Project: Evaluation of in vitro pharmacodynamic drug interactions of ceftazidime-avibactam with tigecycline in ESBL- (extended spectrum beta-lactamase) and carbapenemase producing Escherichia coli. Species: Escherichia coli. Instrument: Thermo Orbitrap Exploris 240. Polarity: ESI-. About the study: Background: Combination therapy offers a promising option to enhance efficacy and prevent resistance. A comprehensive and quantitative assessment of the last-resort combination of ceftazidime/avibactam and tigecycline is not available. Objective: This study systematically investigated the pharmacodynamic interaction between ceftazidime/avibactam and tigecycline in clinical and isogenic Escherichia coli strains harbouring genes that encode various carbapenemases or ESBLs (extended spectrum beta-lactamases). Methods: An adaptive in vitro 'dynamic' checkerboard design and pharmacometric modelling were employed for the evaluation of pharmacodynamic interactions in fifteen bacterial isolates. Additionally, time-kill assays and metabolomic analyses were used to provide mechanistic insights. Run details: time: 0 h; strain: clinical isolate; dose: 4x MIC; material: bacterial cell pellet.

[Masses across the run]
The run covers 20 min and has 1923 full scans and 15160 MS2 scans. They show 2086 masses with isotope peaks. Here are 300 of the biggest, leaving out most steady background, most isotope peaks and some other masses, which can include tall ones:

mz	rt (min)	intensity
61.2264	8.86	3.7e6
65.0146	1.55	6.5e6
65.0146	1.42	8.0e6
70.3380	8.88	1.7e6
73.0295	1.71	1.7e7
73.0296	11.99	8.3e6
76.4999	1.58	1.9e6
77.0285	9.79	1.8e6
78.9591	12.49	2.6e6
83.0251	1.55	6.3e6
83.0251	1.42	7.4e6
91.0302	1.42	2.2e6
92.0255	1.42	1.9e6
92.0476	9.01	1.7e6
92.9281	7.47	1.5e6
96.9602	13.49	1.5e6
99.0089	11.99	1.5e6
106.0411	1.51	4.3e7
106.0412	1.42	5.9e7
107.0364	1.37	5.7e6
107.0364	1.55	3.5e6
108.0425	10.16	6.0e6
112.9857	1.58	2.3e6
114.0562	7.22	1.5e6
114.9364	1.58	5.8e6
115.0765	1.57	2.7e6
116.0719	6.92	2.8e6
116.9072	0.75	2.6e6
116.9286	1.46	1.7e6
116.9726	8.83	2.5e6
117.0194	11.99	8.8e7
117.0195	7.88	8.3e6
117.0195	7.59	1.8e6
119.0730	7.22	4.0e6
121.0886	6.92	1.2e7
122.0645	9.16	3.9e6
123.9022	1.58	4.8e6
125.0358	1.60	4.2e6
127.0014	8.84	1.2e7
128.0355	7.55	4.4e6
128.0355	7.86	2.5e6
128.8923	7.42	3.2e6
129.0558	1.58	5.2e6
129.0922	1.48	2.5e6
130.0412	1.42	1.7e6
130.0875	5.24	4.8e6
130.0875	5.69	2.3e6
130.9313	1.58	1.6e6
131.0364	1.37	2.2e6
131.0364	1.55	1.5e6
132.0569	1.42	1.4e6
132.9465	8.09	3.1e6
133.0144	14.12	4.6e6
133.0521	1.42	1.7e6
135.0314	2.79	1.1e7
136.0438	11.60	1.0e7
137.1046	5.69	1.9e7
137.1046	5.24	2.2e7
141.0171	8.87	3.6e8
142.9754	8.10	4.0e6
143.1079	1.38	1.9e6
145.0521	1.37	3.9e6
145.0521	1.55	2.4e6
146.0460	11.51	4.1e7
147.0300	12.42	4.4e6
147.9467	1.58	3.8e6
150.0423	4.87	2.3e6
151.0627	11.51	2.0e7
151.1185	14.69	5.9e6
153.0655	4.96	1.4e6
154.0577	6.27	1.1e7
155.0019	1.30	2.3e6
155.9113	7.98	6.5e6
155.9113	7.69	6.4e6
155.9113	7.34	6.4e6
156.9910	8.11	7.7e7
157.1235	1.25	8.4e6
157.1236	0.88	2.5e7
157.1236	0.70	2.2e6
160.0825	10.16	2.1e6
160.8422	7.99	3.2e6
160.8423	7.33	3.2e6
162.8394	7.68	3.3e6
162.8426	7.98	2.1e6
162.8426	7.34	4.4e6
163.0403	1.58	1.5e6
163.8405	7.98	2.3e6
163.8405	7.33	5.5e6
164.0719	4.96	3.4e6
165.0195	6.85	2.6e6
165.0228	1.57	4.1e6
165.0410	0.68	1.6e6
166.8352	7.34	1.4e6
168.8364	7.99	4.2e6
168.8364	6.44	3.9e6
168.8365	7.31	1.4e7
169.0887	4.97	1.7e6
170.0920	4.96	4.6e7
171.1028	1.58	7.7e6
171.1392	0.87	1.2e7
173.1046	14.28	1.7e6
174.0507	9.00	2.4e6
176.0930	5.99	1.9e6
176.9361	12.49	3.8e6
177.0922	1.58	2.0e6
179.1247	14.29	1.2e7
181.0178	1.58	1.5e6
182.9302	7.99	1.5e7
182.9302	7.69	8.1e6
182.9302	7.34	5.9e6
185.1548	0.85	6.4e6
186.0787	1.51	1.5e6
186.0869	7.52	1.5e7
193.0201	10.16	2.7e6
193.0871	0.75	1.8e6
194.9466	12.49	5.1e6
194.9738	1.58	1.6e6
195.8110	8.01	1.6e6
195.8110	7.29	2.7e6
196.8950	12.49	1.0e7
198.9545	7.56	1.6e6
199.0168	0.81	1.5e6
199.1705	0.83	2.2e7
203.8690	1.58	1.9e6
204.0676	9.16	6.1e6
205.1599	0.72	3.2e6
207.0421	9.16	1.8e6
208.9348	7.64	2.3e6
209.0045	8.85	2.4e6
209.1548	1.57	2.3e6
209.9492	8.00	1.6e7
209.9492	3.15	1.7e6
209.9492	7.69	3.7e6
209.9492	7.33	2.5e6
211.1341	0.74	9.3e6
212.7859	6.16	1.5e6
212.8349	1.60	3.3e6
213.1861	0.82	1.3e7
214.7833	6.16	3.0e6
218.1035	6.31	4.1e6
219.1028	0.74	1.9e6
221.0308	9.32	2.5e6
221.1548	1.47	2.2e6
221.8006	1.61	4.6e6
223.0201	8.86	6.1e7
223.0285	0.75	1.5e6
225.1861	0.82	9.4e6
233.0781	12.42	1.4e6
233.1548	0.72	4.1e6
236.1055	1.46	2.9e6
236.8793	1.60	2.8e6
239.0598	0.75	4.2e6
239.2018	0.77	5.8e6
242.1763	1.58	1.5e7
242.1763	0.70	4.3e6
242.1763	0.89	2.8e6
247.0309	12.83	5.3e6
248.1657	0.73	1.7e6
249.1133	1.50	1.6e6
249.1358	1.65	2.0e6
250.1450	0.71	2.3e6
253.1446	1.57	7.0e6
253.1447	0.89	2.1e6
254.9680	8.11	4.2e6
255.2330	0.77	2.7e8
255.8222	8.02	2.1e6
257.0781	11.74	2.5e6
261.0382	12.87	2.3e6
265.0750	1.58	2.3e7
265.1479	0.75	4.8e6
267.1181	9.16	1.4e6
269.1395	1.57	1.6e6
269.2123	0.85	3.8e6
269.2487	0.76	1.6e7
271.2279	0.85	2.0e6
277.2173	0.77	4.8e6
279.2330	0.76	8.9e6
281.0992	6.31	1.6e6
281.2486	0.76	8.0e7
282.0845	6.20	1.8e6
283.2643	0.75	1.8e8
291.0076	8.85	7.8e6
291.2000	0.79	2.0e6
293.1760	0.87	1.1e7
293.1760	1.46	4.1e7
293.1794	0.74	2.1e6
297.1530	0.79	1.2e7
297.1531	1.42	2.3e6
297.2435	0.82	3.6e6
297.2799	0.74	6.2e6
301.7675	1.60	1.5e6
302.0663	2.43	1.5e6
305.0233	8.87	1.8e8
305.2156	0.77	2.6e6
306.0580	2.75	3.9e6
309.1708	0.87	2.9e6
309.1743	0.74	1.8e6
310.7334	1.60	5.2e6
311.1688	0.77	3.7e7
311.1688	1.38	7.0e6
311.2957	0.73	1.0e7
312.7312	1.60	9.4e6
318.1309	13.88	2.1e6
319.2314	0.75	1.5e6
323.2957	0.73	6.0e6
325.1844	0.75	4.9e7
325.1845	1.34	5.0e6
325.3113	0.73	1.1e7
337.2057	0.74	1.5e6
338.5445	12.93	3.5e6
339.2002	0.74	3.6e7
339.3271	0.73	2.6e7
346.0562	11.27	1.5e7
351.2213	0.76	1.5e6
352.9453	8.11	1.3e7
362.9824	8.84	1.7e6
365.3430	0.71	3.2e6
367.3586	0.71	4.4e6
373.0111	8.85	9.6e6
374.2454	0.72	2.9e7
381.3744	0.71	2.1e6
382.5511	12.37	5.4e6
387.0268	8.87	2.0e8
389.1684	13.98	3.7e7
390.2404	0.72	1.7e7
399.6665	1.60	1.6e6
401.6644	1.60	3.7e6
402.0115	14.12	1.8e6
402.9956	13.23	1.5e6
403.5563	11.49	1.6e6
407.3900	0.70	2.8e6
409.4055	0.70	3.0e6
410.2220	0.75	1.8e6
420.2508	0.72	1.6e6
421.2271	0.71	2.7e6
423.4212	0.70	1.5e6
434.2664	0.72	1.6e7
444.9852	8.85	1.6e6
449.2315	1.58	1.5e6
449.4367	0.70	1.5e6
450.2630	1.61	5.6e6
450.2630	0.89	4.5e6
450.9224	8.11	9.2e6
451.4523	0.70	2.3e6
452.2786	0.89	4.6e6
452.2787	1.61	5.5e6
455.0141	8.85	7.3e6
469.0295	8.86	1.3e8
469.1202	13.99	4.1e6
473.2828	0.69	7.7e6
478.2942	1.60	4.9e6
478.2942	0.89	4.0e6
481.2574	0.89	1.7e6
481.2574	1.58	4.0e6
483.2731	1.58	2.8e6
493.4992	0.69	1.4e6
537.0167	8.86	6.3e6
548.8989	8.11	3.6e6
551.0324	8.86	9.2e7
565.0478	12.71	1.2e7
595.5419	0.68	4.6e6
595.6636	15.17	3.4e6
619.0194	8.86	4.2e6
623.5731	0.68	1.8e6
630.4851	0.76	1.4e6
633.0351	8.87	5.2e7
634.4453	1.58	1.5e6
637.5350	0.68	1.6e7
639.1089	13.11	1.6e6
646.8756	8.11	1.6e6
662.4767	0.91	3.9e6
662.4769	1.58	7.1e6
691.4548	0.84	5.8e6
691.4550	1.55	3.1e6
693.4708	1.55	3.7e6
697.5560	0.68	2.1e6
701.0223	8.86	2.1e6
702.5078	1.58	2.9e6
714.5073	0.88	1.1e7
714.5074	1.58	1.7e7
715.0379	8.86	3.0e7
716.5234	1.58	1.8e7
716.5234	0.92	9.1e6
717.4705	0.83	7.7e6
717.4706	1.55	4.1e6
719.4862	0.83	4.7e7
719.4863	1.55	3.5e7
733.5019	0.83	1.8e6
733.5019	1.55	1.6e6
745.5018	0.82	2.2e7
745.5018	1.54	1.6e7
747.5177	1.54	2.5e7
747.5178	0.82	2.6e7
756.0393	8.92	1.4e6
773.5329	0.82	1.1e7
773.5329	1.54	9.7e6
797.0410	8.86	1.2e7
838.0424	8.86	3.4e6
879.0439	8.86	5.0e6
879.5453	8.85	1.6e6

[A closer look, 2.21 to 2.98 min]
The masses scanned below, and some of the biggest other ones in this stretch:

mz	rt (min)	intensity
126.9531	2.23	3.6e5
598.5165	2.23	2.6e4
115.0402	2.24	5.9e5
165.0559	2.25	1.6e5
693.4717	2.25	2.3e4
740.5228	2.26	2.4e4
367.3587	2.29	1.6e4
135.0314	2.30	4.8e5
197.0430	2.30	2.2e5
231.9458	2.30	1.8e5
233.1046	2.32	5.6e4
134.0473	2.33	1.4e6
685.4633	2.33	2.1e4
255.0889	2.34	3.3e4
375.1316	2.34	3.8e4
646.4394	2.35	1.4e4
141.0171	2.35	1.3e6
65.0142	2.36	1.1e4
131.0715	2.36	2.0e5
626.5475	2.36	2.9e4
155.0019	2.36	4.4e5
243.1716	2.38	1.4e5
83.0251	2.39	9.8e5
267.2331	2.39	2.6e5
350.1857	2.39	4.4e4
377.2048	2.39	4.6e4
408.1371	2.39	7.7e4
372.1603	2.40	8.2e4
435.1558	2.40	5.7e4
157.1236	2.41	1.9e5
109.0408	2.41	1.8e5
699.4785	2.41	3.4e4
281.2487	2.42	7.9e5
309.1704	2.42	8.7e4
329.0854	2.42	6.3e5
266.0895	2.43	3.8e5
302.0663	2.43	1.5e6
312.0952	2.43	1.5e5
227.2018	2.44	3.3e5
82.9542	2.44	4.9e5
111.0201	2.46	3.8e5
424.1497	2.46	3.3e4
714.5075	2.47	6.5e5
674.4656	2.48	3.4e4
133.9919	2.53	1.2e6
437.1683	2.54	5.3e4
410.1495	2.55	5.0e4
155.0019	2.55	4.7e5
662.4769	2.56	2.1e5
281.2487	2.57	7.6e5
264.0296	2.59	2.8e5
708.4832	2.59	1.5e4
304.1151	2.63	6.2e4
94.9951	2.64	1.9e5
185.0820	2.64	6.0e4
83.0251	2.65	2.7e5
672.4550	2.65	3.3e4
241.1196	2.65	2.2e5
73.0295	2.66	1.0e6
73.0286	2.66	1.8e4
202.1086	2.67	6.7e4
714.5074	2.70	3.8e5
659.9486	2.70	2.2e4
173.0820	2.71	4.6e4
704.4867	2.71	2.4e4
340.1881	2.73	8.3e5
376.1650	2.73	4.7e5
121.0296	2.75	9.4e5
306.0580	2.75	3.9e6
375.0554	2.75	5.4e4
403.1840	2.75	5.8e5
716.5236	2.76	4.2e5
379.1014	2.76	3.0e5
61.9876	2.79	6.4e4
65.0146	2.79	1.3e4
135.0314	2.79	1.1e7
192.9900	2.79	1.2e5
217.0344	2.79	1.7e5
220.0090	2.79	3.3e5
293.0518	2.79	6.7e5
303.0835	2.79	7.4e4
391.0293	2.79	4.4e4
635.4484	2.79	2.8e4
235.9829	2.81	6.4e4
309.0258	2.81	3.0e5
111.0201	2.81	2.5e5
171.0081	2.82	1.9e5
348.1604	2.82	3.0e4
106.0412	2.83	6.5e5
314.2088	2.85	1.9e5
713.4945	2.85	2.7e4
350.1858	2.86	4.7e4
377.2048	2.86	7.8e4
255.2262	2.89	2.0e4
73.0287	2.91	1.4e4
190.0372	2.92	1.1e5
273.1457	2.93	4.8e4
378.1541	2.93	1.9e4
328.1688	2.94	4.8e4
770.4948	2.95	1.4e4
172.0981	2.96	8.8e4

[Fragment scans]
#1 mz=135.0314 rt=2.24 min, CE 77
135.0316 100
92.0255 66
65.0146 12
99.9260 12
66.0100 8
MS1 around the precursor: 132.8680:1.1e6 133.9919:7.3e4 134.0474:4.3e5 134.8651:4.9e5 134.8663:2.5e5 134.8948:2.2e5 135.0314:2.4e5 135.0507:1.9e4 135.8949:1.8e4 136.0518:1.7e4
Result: Ion formula C5H3N4O-; adduct and structure open. Confidence 1.00. Likely class: Imidazopyrimidines.
Annotated peaks:
135.0316 C5H3N4O- (precursor)
92.0255 C4H2N3-
65.0146 C3HN2-

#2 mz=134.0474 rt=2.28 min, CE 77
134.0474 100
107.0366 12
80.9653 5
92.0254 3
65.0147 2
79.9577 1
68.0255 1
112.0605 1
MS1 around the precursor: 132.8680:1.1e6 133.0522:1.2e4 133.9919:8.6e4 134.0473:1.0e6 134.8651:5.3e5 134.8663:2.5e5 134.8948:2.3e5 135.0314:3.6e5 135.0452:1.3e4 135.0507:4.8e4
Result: C5H5N5, seen as [M-H]-; assigned to Adenine, Nc1nc[nH]c2ncnc1-2. Confidence 0.92.
Chance of each structure for C5H5N5 [M-H]-:
0.92 Adenine, Nc1nc[nH]c2ncnc1-2
0.08 not listed
Annotated peaks:
134.0474 C5H4N5- (precursor)
107.0366 C4H3N4-
92.0254 C4H2N3-
65.0147 C3HN2-

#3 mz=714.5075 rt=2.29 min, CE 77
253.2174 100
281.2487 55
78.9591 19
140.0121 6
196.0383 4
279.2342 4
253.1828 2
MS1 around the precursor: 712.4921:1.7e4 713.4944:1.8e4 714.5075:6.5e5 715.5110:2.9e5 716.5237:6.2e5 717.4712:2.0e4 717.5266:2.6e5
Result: Lipid: PE 16:1_18:1 (C39H74NO8P, [M-H]-). Chain lengths come from the fragments; sn-positions and double-bond positions are open.
Annotated peaks:
281.2487 C18H33O2-
253.2174 C16H29O2-
140.0121 C2H7NO4P-
78.9591 O3P-

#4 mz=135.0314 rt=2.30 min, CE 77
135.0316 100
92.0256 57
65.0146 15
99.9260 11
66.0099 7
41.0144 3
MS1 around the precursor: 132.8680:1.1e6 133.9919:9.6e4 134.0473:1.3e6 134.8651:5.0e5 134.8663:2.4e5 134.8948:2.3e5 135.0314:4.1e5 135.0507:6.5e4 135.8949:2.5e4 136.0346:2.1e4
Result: Ion formula C5H3N4O-; adduct and structure open. Confidence 1.00. Likely class: Imidazopyrimidines.
Annotated peaks:
135.0316 C5H3N4O- (precursor)
92.0256 C4H2N3-
65.0146 C3HN2-

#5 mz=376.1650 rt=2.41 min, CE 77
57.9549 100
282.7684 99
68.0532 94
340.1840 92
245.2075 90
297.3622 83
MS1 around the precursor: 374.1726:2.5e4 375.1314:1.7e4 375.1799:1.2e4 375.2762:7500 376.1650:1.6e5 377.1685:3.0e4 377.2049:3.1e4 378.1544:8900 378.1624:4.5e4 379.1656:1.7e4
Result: Ion formula C16H27ClN3O5-; adduct and structure open. Another ion of the same compound would help confirm this. Much of the strong signal is not assigned to this ion.

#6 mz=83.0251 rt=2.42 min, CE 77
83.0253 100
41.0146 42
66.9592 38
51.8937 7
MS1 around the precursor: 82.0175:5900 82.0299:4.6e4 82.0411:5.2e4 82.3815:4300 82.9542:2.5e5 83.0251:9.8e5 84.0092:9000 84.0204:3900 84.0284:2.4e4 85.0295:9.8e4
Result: Ion formula C3H3N2O-; adduct and structure open.

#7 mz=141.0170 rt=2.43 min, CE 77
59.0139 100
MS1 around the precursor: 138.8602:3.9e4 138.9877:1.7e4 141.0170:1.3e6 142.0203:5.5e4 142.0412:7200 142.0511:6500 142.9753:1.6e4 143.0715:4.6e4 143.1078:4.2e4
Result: Tentative composition C4H6NaO4-. Another ion of the same compound would help confirm this. Confidence 0.86.
Annotated peaks:
59.0139 C2H3O2-

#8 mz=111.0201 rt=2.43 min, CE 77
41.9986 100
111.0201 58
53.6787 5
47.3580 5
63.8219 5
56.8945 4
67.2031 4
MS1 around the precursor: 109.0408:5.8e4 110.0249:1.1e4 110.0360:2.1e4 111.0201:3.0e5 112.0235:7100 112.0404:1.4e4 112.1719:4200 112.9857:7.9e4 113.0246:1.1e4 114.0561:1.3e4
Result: Ion formula C4H3N2O2-; adduct and structure open. A better scan would help confirm this. Confidence 0.98.
Annotated peaks:
111.0201 C4H3N2O2- (precursor)
41.9986 CNO-

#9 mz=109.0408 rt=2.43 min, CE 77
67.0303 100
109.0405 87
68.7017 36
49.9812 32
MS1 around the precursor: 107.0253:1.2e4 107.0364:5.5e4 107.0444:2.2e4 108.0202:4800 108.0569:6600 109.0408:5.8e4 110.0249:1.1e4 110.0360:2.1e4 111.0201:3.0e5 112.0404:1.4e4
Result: Likely formula C5H6N2O ([M-H]-, ion C5H5N2O-). A better scan would help confirm this. Confidence 0.92.
Chance of each structure for C5H6N2O [M-H]-:
0.39 N-[(Z)-2-cyanoethenyl]acetamide, CC(=O)NC=CC#N
0.07 N-(1-cyanoethenyl)acetamide, C=C(C#N)NC(C)=O
0.54 not listed
Annotated peaks:
109.0405 C5H5N2O- (precursor)
67.0303 C3H3N2-

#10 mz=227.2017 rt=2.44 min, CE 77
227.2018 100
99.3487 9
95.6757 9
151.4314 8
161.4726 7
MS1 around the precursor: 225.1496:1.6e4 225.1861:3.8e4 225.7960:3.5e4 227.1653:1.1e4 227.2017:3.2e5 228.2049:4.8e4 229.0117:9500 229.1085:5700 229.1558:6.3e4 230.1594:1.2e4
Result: Ion formula C14H27O2-; adduct and structure open. A better scan would help confirm this.

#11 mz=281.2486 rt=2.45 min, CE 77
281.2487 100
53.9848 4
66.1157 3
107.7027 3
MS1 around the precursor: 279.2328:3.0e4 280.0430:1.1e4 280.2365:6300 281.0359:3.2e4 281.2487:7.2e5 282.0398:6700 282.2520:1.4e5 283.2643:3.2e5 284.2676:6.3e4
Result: Ion formula C18H33O2-; adduct and structure open. A better scan would help confirm this.

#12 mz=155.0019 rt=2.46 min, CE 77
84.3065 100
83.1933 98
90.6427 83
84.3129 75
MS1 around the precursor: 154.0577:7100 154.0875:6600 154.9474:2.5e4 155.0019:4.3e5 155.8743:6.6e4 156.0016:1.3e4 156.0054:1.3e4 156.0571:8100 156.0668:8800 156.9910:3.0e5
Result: Tentative composition C3H7O5S-. A better scan would help confirm this. Much of the strong signal is not assigned to this ion.

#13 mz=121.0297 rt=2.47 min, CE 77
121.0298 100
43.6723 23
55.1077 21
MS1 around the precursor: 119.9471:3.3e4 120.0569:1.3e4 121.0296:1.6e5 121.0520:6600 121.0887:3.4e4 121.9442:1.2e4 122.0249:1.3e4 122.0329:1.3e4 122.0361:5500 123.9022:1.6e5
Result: Ion formula C7H5O2-; adduct and structure open. A better scan would help confirm this.

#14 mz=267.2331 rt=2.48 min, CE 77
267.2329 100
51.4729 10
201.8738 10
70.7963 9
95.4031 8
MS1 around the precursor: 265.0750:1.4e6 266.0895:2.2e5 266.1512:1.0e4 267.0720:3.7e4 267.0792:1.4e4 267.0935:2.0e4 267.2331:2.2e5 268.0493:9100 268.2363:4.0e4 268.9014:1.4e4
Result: Tentative composition C17H31O2-. A better scan would help confirm this.

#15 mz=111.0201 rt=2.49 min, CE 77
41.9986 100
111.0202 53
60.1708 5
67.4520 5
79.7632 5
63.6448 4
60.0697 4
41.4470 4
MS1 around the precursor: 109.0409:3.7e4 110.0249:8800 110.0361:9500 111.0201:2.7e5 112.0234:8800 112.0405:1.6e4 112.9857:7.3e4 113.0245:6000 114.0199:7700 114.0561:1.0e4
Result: Ion formula C4H3N2O2-; adduct and structure open. A better scan would help confirm this. Confidence 0.98.
Annotated peaks:
111.0202 C4H3N2O2- (precursor)
41.9986 CNO-

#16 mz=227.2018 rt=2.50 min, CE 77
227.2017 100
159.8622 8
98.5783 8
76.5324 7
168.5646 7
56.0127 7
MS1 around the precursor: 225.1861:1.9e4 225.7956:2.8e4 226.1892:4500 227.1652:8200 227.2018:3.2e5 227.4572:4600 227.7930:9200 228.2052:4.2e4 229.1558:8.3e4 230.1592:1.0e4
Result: Tentative composition C14H27O2-. A better scan would help confirm this.

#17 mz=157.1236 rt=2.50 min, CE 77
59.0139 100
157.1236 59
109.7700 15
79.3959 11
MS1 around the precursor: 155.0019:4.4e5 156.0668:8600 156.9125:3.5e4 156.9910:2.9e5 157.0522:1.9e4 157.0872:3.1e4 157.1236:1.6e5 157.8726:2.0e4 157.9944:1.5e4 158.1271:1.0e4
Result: Likely formula C9H18O2 ([M-H]-, ion C9H17O2-). A better scan would help confirm this. Confidence 0.76. The spectrum may be mixed.
Chance of each structure for C9H18O2 [M-H]-:
0.26 Heptyl acetate, CCCCCCCOC(C)=O
0.74 not listed
Annotated peaks:
157.1236 C9H17O2- (precursor)
59.0139 C2H3O2-

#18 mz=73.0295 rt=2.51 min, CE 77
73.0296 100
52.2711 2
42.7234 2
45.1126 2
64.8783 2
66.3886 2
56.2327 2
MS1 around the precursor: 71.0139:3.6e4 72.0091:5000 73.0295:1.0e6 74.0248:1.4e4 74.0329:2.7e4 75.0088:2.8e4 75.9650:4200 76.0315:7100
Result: Ion formula C3H5O2-; adduct and structure open. A better scan would help confirm this.

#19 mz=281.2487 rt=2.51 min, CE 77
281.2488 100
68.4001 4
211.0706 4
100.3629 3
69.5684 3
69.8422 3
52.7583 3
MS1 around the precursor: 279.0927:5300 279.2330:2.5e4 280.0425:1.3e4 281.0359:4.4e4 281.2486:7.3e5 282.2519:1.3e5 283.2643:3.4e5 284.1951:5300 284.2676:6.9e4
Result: Tentative composition C18H33O2-. A better scan would help confirm this.

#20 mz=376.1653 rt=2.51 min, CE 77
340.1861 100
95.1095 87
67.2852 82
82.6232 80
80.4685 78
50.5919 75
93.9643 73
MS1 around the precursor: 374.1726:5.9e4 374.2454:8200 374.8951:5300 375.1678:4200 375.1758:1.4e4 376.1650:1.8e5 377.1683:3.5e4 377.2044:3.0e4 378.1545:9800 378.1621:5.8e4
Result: Ion formula C16H27ClN3O5-; adduct and structure open. Another ion of the same compound would help confirm this. Much of the strong signal is not assigned to this ion.

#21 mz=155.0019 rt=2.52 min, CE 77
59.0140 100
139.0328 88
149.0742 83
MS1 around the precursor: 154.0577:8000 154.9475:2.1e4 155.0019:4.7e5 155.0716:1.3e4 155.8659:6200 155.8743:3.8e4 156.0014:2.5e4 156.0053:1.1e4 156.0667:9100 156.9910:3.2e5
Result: Tentative composition C3H7O5S-. A better scan would help confirm this.

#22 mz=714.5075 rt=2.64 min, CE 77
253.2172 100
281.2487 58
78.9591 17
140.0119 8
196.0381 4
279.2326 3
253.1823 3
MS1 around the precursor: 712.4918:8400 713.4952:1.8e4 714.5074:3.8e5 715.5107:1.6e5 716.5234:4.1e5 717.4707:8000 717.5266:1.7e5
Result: Lipid: PE 16:1_18:1 (C39H74NO8P, [M-H]-).
Annotated peaks:
281.2487 C18H33O2-
253.2172 C16H29O2-
140.0119 C2H7NO4P-
78.9591 O3P-

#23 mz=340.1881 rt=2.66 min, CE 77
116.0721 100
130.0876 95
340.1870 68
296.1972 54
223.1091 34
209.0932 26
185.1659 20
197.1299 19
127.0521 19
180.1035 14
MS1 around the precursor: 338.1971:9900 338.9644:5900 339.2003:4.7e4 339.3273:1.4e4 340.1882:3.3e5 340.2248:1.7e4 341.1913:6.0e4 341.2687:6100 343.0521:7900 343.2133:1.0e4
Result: This mass peaks at the same time as that of scan 5, and the two masses fit one molecule, C16H27N3O5, as [M+Cl]- there and [M-H]- here. So this ion is probably C16H26N3O5-.
Annotated peaks:
340.1870 C16H26N3O5- (precursor)
296.1972 C15H26N3O3-
223.1091 C11H15N2O3-
209.0932 C10H13N2O3-
197.1299 C10H17N2O2-
185.1659 C10H21N2O-
180.1035 C10H14NO2-
130.0876 C6H12NO2-
127.0521 C5H7N2O2-
116.0721 C5H10NO2-

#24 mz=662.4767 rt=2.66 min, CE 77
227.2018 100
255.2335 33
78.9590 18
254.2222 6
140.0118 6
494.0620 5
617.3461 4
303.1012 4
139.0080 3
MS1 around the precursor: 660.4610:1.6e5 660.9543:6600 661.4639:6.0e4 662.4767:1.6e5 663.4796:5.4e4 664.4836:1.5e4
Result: PE 14:0_16:0, C35H70NO8P, [M-H]-; phosphatidylethanolamine by its class-specific fragments. The spectrum gives chain length, not branching or attachment site.
Annotated peaks:
255.2335 C16H31O2-
227.2018 C14H27O2-
140.0118 C2H7NO4P-
78.9590 O3P-

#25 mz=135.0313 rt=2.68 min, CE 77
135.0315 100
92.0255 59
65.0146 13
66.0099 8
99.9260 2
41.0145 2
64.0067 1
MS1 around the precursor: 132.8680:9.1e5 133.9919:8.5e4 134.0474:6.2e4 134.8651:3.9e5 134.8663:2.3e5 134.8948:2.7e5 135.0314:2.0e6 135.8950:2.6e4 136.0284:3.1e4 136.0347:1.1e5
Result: Ion formula C5H3N4O-; adduct and structure open. Confidence 1.00.
Annotated peaks:
135.0315 C5H3N4O- (precursor)
92.0255 C4H2N3-
65.0146 C3HN2-

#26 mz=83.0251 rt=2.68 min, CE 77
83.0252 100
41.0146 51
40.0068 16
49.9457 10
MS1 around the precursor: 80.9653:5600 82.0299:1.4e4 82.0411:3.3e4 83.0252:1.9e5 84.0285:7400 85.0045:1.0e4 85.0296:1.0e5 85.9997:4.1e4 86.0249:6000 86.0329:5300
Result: Likely formula C3H4N2O ([M-H]-, ion C3H3N2O-). Confidence 0.96.
Chance of each structure for C3H4N2O [M-H]-:
0.20 N-cyanoacetamide, CC(=O)NC#N
0.80 not listed

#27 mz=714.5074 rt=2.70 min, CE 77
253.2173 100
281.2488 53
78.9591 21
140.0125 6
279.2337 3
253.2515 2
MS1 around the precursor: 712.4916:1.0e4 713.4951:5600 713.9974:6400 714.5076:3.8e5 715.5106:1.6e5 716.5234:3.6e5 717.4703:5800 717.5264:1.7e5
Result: [M-H]- of PE 16:1_18:1, C39H74NO8P (rule-based lipid annotation).
Annotated peaks:
281.2488 C18H33O2-
253.2173 C16H29O2-
140.0125 C2H7NO4P-
78.9591 O3P-

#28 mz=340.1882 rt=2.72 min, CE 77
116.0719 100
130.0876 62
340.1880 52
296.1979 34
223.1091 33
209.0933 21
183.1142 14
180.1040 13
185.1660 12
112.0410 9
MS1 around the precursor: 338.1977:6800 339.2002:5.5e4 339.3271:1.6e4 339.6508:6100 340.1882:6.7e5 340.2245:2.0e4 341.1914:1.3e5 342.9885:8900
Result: This mass peaks at the same time as that of scan 5, and together they fit one molecule, C16H27N3O5, as [M+Cl]- there and [M-H]- here. The ion is then C16H26N3O5-.
Annotated peaks:
340.1880 C16H26N3O5- (precursor)
296.1979 C15H26N3O3-
223.1091 C11H15N2O3-
209.0933 C10H13N2O3-
185.1660 C10H21N2O-
183.1142 C9H15N2O2-
180.1040 C10H14NO2-
130.0876 C6H12NO2-
116.0719 C5H10NO2-
112.0410 C5H6NO2-

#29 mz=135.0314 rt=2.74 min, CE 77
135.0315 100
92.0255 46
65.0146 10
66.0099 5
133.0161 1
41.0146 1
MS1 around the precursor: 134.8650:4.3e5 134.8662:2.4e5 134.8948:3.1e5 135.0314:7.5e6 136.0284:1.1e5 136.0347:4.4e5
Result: Ion formula C5H3N4O-; adduct and structure open. Confidence 1.00. Likely class: Imidazopyrimidines.
Annotated peaks:
135.0315 C5H3N4O- (precursor)
92.0255 C4H2N3-
65.0146 C3HN2-

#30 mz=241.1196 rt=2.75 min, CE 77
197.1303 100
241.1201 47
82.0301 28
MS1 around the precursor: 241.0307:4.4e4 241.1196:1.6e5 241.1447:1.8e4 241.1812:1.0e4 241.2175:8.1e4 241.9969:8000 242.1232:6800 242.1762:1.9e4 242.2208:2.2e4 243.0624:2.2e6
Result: Likely formula C11H18N2O4 ([M-H]-, ion C11H17N2O4-). Confidence 0.98.
Chance of each structure for C11H18N2O4 [M-H]-:
0.18 Pyroglutamylleucine, CC(C)CC(NC(=O)C1CCC(=O)N1)C(=O)O
0.04 PyroglutamylIsoleucine, CCC(C)C(NC(=O)C1CCC(=O)N1)C(=O)O
0.78 not listed
Annotated peaks:
241.1201 C11H17N2O4- (precursor)
197.1303 C10H17N2O2-
82.0301 C4H4NO-

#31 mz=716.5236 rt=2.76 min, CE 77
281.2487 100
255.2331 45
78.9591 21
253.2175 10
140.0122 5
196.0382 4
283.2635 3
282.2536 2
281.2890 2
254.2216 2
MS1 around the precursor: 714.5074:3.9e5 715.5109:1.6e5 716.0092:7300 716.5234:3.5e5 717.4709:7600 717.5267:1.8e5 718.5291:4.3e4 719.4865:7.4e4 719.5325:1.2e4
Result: Level 3: PE 16:0_18:1 | C39H76NO8P | [M-H]-.
Annotated peaks:
281.2487 C18H33O2-
255.2331 C16H31O2-
253.2175 C16H29O2-
140.0122 C2H7NO4P-
78.9591 O3P-

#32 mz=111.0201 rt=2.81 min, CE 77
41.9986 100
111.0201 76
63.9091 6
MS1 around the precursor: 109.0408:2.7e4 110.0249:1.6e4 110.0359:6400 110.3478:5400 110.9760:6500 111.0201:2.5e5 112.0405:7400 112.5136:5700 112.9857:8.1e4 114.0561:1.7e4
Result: Ion formula C4H3N2O2-; adduct and structure open. Confidence 1.00.
Annotated peaks:
111.0201 C4H3N2O2- (precursor)
41.9986 CNO-

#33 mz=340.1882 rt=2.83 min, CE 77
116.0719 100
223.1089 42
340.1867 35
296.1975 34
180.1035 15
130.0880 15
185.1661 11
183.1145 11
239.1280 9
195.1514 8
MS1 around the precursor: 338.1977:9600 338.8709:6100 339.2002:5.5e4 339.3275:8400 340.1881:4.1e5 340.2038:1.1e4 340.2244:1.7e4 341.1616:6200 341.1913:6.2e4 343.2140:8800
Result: This mass peaks at the same time as that of scan 5, and together they fit one molecule, C16H27N3O5, as [M+Cl]- there and [M-H]- here. The ion is then C16H26N3O5-.
Annotated peaks:
340.1867 C16H26N3O5- (precursor)
296.1975 C15H26N3O3-
223.1089 C11H15N2O3-
195.1514 C11H19N2O-
185.1661 C10H21N2O-
183.1145 C9H15N2O2-
180.1035 C10H14NO2-
130.0880 C6H12NO2-
116.0719 C5H10NO2-

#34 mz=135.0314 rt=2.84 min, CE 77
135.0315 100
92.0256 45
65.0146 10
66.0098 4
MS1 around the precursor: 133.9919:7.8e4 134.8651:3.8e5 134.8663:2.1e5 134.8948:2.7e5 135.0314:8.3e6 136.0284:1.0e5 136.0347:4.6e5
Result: Ion formula C5H3N4O-; adduct and structure open. Confidence 1.00. Likely class: Imidazopyrimidines.
Annotated peaks:
135.0315 C5H3N4O- (precursor)
92.0256 C4H2N3-
65.0146 C3HN2-

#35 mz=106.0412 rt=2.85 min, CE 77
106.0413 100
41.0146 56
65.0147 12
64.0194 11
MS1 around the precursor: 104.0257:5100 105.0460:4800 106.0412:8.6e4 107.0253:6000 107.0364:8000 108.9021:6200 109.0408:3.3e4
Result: Likely formula C5H5N3 ([M-H]-, ion C5H4N3-). Confidence 0.90.
Chance of each structure for C5H5N3 [M-H]-:
0.11 5-ethynyl-1H-imidazol-2-amine, C#Cc1cnc(N)[nH]1
0.04 CC(CC#N)=NC#N (in silico)
0.85 not listed
Annotated peaks:
106.0413 C5H4N3- (precursor)
65.0147 C3HN2-
64.0194 C4H2N-

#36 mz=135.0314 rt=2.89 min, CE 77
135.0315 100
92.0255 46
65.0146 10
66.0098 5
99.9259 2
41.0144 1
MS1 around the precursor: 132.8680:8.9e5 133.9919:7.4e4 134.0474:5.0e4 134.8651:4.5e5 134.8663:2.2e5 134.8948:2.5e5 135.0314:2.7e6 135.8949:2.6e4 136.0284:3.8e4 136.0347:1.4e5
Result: Ion formula C5H3N4O-; adduct and structure open. Confidence 1.00.
Annotated peaks:
135.0315 C5H3N4O- (precursor)
92.0255 C4H2N3-
65.0146 C3HN2-

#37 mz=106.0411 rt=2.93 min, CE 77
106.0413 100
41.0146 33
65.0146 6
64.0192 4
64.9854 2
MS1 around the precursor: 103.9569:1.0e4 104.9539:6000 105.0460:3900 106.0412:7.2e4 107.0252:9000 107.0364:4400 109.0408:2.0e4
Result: Likely formula C5H5N3 ([M-H]-, ion C5H4N3-). Confidence 0.90.
Chance of each structure for C5H5N3 [M-H]-:
0.11 5-ethynyl-1H-imidazol-2-amine, C#Cc1cnc(N)[nH]1
0.04 CC(CC#N)=NC#N (in silico)
0.85 not listed
Annotated peaks:
106.0413 C5H4N3- (precursor)
65.0146 C3HN2-
64.0192 C4H2N-

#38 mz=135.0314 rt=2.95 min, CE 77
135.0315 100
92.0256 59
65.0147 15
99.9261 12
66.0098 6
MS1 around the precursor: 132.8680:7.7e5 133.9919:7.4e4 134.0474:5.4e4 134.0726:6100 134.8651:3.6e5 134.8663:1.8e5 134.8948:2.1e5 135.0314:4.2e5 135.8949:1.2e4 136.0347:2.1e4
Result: Ion formula C5H3N4O-; adduct and structure open. Confidence 1.00. Likely class: Imidazopyrimidines.
Annotated peaks:
135.0315 C5H3N4O- (precursor)
92.0256 C4H2N3-
65.0147 C3HN2-

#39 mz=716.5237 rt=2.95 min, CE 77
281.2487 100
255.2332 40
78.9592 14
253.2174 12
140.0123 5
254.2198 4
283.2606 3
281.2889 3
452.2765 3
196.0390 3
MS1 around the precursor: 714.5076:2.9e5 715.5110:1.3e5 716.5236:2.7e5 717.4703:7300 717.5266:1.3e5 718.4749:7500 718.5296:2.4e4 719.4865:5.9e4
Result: PE 16:0_18:1, C39H76NO8P, [M-H]-; phosphatidylethanolamine by its class-specific fragments. Double-bond positions are not determined.
Annotated peaks:
281.2487 C18H33O2-
255.2332 C16H31O2-
253.2174 C16H29O2-
140.0123 C2H7NO4P-
78.9592 O3P-

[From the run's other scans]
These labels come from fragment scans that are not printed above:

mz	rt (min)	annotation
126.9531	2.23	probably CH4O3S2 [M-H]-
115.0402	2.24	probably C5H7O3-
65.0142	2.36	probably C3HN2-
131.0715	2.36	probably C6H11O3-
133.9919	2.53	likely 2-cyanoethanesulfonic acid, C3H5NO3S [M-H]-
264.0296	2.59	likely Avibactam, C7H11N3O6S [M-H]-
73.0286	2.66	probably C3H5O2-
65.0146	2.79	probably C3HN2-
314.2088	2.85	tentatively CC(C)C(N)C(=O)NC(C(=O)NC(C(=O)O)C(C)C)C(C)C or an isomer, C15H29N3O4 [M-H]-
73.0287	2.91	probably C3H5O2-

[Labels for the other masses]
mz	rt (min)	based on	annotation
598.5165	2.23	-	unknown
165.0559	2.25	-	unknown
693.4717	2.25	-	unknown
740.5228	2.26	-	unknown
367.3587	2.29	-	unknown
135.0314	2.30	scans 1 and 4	C5H3N4O-
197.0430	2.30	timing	probably [M+NO3]- of the molecule that gives 134.0473 (Adenine)
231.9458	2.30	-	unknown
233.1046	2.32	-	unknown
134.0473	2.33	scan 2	Adenine, C5H5N5 [M-H]-
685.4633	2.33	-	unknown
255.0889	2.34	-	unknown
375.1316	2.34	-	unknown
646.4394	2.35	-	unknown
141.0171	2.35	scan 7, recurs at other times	tentatively C4H6NaO4- (perhaps background, or a peak's tail)
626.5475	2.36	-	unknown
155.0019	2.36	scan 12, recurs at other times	tentatively C3H7O5S- (the spectrum may be mixed) (perhaps background, or a peak's tail)
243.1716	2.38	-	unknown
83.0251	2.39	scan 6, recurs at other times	probably C3H3N2O- (perhaps background, or a peak's tail)
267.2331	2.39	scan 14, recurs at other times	tentatively C17H31O2- (perhaps background, or a peak's tail)
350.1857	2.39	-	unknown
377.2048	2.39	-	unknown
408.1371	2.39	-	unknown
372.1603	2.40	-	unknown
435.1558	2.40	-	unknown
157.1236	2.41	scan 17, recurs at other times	probably C9H18O2 [M-H]- (the spectrum may be mixed) (perhaps background, or a peak's tail)
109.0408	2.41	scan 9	probably C5H6N2O [M-H]-
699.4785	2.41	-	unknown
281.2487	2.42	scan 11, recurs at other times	probably C18H33O2- (perhaps background, or a peak's tail)
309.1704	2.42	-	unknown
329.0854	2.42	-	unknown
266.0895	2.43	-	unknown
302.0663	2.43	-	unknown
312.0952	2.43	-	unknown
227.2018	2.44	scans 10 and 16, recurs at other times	probably C14H27O2- (perhaps background, or a peak's tail)
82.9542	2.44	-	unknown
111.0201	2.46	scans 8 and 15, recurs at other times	probably C4H3N2O2- (perhaps background, or a peak's tail)
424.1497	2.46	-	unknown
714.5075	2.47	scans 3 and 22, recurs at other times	PE 16:1_18:1, C39H74NO8P [M-H]- (perhaps background, or a peak's tail)
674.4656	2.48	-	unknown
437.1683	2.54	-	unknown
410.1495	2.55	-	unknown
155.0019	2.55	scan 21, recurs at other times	tentatively C3H7O5S- (perhaps background, or a peak's tail)
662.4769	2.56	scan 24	PE 14:0_16:0, C35H70NO8P [M-H]-
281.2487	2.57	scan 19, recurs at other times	tentatively C18H33O2- (perhaps background, or a peak's tail)
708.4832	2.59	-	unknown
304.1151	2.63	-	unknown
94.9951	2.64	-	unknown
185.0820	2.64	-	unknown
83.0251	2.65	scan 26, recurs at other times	probably C3H4N2O [M-H]- (perhaps background, or a peak's tail)
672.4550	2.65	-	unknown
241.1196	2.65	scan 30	probably C11H18N2O4 [M-H]-
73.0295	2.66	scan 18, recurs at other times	probably C3H5O2- (perhaps background, or a peak's tail)
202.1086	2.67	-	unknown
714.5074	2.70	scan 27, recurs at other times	PE 16:1_18:1, C39H74NO8P [M-H]- (perhaps background, or a peak's tail)
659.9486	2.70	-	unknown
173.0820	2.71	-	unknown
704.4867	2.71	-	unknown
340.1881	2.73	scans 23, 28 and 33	C16H26N3O5-, which with 376.1650 and 403.1840 fits [M-H]- of C16H27N3O5
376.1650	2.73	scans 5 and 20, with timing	probably [M+Cl]- of the molecule that gives 340.1881 (C16H27N3O5)
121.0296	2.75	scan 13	probably C7H5O2-
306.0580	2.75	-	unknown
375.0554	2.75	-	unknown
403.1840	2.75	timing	probably [M+NO3]- of the molecule that gives 340.1881 (C16H27N3O5)
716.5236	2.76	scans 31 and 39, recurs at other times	PE 16:0_18:1, C39H76NO8P [M-H]- (perhaps background, or a peak's tail)
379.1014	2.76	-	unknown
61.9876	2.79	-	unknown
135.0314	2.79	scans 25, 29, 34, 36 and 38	C5H3N4O-, which with 171.0081, 217.0344 and 293.0518 fits [M-H]- of C5H4N4O
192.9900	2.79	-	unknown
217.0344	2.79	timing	probably [M-H+CH3COONa]- of the molecule that gives 135.0314 (C5H4N4O)
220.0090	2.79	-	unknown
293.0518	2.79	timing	probably [2M+Na-2H]- of the molecule that gives 135.0314 (C5H4N4O)
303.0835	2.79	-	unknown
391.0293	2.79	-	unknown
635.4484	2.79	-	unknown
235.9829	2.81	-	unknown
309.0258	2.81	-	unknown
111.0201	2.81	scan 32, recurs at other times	C4H3N2O2- (perhaps background, or a peak's tail)
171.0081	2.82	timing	probably [M+Cl]- of the molecule that gives 135.0314 (C5H4N4O)
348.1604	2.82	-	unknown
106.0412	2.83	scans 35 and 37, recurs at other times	probably C5H5N3 [M-H]- (perhaps background, or a peak's tail)
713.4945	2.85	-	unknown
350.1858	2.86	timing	probably [M+Cl]- of the molecule that gives 314.2088 (tentatively CC(C)C(N)C(=O)NC(C(=O)NC(C(=O)O)C(C)C)C(C)C or an isomer)
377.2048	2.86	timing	probably [M+NO3]- of the molecule that gives 314.2088 (tentatively CC(C)C(N)C(=O)NC(C(=O)NC(C(=O)O)C(C)C)C(C)C or an isomer)
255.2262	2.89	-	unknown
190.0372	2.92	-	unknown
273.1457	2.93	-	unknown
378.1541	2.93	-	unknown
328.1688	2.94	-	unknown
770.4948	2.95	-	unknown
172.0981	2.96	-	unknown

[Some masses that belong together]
- At 2.33 min, 2 masses probably come from one molecule, Adenine (C5H5N5): 134.0473 [M-H]- and 197.0430 [M+NO3]-.
- At 2.73 min, 3 masses probably come from one molecule, C16H27N3O5: 340.1881 [M-H]-, 376.1650 [M+Cl]- and 403.1840 [M+NO3]-.
- At 2.79 min, 4 masses probably come from one molecule, C5H4N4O: 135.0314 [M-H]-, 171.0081 [M+Cl]-, 217.0344 [M-H+CH3COONa]- and 293.0518 [2M+Na-2H]-.
- At 2.85 min, 3 masses probably come from one molecule, tentatively CC(C)C(N)C(=O)NC(C(=O)NC(C(=O)O)C(C)C)C(C)C or an isomer (C15H29N3O4): 314.2088 [M-H]-, 350.1858 [M+Cl]- and 377.2048 [M+NO3]-.